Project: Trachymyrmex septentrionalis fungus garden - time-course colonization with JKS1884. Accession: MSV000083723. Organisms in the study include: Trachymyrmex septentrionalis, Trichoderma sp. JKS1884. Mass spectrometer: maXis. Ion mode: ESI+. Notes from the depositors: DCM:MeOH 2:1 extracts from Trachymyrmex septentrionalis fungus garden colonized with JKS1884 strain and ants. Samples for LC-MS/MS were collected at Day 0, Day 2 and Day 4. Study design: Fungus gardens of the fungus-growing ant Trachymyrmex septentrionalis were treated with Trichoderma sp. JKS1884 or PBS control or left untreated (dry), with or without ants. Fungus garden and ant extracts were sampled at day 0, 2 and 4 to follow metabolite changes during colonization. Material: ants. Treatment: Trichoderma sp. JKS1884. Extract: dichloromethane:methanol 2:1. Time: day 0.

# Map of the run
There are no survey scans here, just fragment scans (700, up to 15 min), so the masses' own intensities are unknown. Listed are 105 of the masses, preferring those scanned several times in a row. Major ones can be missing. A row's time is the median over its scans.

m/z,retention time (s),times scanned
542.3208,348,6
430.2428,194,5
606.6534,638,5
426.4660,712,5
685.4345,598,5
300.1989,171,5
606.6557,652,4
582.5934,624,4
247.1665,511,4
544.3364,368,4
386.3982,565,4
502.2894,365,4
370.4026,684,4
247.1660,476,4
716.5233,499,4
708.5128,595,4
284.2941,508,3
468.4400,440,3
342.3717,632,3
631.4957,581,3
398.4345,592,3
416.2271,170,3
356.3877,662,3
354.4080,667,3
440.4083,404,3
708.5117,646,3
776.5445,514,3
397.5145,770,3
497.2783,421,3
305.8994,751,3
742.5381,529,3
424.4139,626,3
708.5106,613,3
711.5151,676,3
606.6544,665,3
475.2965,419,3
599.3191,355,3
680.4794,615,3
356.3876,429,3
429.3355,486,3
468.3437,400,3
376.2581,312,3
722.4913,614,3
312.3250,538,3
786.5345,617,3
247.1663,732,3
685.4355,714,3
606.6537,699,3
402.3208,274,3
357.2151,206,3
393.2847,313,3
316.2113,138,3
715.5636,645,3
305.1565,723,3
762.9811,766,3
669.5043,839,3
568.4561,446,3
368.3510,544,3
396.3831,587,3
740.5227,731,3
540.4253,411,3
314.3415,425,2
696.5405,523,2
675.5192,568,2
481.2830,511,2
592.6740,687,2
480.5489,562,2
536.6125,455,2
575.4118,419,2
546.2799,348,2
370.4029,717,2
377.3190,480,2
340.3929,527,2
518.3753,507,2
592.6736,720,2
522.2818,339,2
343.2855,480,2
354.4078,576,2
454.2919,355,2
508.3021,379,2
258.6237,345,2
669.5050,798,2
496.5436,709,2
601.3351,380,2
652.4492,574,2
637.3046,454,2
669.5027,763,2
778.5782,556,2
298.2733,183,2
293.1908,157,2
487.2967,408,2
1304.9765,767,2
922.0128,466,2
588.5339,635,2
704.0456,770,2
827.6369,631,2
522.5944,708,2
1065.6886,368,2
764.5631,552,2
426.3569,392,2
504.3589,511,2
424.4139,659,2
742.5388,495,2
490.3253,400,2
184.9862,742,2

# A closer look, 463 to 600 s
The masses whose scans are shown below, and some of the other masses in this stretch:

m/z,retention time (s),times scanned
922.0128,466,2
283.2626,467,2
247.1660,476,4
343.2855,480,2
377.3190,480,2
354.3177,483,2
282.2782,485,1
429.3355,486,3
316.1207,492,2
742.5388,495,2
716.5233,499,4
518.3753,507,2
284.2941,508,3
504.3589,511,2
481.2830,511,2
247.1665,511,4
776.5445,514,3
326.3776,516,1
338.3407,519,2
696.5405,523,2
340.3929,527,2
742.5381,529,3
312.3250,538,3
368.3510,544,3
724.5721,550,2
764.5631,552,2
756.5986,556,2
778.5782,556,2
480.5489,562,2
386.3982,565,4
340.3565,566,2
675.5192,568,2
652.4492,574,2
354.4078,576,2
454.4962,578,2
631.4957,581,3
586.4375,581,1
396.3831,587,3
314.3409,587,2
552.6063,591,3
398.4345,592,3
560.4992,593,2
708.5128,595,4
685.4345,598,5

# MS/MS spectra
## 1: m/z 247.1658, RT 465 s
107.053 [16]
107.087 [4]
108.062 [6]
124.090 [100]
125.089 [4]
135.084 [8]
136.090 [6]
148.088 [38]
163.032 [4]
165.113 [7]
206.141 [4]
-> Ion formula probably C12H19N6+. The call may need more than this one scan. Some main peaks are unassigned, so the spectrum may be mixed.

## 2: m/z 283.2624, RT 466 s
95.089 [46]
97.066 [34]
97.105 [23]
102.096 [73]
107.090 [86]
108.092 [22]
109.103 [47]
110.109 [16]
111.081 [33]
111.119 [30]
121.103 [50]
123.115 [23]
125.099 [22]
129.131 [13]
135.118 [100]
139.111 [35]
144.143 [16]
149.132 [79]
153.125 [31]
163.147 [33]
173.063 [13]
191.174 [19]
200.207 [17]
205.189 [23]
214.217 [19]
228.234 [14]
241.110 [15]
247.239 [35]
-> Probably FA 18:1, C18H34O2, as [M+H]+. Some main peaks are unassigned, so the spectrum may be mixed.

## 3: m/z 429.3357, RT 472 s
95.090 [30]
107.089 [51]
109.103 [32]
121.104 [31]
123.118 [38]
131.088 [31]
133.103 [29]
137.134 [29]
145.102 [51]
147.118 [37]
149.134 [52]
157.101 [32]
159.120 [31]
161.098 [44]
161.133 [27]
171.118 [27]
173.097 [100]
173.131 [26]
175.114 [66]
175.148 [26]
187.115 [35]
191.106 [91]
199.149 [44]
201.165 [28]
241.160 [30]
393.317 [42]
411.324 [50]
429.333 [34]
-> Likely formula C28H44O3 ([M+H]+, ion C28H45O3+).

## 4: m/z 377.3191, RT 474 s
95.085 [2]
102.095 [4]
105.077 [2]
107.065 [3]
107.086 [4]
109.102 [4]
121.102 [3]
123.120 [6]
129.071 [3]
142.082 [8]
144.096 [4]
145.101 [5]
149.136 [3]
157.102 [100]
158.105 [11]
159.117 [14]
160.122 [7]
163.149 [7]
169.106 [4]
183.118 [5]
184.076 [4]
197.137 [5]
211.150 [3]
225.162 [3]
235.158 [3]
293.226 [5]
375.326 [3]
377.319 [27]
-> Ion formula probably C28H41+. (p = 0.75).
Annotated peaks: 145.101 C11H13+ | 157.102 C12H13+ | 159.117 C12H15+ | 163.149 C12H19+ | 183.118 C14H15+ | 293.226 C22H29+ loss of C6H12 | 377.319 C28H41+ precursor

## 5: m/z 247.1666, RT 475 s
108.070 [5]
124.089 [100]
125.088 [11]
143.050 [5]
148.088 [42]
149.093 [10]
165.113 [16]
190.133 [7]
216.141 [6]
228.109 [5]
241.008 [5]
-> Ion formula probably C12H19N6+. This scan alone may not settle the call. (p = 0.72).
Annotated peaks: 124.089 C6H10N3+ | 148.088 C8H10N3+ loss of C4H9N3

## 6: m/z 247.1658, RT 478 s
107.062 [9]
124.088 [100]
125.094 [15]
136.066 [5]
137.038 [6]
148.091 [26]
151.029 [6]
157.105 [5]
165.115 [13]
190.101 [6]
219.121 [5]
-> Composition C12H19N6+; not identified further. This scan alone may not settle the call. (p = 0.92).
Annotated peaks: 124.088 C6H10N3+ | 165.115 C8H13N4+ loss of C4H6N2

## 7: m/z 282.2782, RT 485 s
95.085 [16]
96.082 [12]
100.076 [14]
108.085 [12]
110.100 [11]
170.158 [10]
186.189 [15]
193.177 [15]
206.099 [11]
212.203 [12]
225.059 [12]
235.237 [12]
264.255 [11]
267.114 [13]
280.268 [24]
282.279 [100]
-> Ion formula probably C18H36NO+.

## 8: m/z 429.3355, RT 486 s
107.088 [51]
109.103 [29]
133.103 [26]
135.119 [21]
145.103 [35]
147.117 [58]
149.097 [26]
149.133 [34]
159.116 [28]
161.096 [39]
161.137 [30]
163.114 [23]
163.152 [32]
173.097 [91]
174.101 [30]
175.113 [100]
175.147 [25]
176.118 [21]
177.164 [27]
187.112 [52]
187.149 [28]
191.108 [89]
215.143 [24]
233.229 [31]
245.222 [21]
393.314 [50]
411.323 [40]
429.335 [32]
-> Likely formula C28H44O3 ([M+H]+, ion C28H45O3+).

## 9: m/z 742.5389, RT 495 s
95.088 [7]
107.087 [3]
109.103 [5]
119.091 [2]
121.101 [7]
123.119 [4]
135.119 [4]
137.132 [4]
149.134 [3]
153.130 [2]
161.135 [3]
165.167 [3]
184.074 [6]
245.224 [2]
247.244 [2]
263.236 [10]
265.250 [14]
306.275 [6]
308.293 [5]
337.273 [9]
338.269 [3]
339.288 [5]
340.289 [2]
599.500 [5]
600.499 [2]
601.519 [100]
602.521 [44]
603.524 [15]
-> Composition C41H77NO8P+; not identified further. This scan alone may not settle the call. (p = 0.91).
Annotated peaks: 121.101 C9H13+ | 184.074 C5H15NO4P+ | 601.519 C39H69O4+

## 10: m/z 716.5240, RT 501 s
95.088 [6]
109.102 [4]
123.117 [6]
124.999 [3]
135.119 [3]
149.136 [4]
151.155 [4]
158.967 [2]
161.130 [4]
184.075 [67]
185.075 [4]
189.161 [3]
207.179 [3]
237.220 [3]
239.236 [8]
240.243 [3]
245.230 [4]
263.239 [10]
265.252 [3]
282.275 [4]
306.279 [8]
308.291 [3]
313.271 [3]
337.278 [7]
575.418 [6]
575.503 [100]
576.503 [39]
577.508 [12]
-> Composition C39H75NO8P+; not identified further.

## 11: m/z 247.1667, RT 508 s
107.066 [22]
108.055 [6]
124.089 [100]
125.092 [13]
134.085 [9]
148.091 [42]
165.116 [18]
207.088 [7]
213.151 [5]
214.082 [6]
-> Ion formula probably C12H19N6+. This scan alone may not settle the call. Some main peaks are unassigned, so the spectrum may be mixed.

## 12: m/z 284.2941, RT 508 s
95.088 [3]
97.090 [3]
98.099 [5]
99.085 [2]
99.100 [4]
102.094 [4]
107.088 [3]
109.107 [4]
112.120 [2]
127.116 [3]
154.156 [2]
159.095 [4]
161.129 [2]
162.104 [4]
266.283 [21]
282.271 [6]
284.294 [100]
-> Composition C18H38NO+; not identified further.

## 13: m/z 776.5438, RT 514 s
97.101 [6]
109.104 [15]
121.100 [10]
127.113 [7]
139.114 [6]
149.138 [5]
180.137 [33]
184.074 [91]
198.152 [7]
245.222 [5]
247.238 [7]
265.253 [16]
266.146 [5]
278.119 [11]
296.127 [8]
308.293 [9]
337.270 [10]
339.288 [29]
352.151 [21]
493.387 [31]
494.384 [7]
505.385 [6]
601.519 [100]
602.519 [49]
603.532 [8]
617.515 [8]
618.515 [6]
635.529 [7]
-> Low-mass fragments fit 127.113 C8H15O+, 97.101 C7H13+.

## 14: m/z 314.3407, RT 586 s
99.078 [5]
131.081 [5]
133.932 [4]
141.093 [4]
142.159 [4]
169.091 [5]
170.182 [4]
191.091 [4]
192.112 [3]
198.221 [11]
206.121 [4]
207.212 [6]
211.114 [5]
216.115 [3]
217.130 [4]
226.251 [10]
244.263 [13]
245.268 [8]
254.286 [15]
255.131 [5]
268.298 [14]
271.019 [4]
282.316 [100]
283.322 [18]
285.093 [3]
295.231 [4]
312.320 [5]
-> Ion formula probably C20H44NO+. This scan alone may not settle the call. (p = 0.79).
Annotated peaks: 254.286 C17H36N+ loss of C3H8O | 282.316 C19H40N+ loss of CH4O

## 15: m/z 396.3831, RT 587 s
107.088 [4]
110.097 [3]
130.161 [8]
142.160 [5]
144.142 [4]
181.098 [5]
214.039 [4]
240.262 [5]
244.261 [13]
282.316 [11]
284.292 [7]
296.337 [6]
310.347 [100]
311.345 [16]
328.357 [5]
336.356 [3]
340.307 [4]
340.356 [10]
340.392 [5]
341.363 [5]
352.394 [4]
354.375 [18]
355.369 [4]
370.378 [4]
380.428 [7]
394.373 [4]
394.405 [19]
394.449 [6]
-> Ion formula probably C25H50NO2+. This scan alone may not settle the call. (p = 0.88).
Annotated peaks: 142.160 C9H20N+ | 282.316 C19H40N+ | 310.347 C21H44N+ loss of C4H6O2 | 352.394 C24H50N+ loss of CO2 | 354.375 C23H48NO+ loss of C2H2O

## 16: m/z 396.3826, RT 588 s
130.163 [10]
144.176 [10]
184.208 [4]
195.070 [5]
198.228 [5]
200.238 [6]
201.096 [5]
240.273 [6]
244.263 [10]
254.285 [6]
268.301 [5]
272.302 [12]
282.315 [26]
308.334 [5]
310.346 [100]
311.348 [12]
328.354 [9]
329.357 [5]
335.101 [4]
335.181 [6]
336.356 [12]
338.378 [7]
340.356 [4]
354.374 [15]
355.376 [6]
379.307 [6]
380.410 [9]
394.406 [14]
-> Ion formula probably C25H50NO2+. This scan alone may not settle the call.

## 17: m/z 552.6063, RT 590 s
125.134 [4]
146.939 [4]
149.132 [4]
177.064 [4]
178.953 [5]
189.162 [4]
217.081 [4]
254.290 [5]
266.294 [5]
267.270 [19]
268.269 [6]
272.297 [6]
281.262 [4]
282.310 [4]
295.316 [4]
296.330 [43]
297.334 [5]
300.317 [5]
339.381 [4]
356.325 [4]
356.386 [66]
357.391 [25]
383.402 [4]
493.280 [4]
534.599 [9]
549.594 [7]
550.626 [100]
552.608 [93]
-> Ion formula probably C37H78NO+.

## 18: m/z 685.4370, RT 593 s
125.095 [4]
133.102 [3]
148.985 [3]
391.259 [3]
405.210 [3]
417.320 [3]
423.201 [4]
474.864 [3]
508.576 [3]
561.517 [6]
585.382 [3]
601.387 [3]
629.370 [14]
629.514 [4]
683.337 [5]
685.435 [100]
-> Ion formula probably C42H63NaO4P+. This ion alone may not settle the call.

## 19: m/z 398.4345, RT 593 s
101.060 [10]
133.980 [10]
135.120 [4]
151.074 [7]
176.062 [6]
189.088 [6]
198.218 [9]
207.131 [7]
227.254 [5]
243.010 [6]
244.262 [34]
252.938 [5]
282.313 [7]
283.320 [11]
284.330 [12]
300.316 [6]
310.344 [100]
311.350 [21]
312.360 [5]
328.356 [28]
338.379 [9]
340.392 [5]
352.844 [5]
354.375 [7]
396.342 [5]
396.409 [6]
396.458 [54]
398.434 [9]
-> Ion formula probably C26H56NO+. This scan alone may not settle the call.

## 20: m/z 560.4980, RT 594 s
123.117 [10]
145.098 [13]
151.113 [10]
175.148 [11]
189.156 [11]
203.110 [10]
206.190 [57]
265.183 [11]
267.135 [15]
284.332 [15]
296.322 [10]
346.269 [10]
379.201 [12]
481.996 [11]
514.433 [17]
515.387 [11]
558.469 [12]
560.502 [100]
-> Ion formula probably C34H67NNaO3+. This ion alone may not settle the call.

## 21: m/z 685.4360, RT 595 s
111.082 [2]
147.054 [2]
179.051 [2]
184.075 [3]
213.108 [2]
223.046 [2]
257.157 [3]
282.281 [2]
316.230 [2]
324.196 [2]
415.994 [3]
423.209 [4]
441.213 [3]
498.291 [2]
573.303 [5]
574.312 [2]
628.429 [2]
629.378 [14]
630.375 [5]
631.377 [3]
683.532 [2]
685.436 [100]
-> Ion formula probably C42H63NaO4P+. This ion alone may not settle the call.

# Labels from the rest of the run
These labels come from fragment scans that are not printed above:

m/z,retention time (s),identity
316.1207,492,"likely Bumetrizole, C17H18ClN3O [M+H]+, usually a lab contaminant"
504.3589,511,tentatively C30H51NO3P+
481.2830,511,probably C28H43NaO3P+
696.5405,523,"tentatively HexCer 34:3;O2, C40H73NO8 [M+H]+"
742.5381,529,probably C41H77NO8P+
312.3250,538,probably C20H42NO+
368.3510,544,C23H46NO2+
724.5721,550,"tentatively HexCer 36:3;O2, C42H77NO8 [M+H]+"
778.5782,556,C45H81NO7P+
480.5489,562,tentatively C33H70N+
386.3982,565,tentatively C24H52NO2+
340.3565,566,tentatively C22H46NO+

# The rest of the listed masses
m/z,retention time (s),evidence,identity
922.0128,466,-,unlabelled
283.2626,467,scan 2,"likely FA 18:1, C18H34O2 [M+H]+ (the spectrum may be mixed)"
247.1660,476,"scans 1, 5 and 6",tentatively C12H19N6+ (the spectrum may be mixed)
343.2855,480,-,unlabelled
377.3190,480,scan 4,tentatively C28H41+
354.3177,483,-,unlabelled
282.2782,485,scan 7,tentatively C18H36NO+
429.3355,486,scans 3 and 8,probably C28H44O3 [M+H]+
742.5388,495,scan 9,probably C41H77NO8P+
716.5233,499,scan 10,probably C39H75NO8P+
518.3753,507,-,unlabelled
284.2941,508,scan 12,probably C18H38NO+
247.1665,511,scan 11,tentatively C12H19N6+ (the spectrum may be mixed)
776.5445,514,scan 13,unlabelled
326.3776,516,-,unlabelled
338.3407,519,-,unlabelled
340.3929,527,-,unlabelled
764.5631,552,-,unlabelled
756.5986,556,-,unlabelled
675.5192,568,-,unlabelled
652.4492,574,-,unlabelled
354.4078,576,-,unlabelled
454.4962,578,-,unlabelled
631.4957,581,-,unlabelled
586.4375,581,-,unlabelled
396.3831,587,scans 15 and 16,tentatively C25H50NO2+
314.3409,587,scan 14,tentatively C20H44NO+
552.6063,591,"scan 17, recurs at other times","tentatively C37H78NO+ (perhaps background, or a peak's tail)"
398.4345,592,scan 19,tentatively C26H56NO+
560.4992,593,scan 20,tentatively C34H67NNaO3+
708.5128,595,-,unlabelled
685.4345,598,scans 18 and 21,tentatively C42H63NaO4P+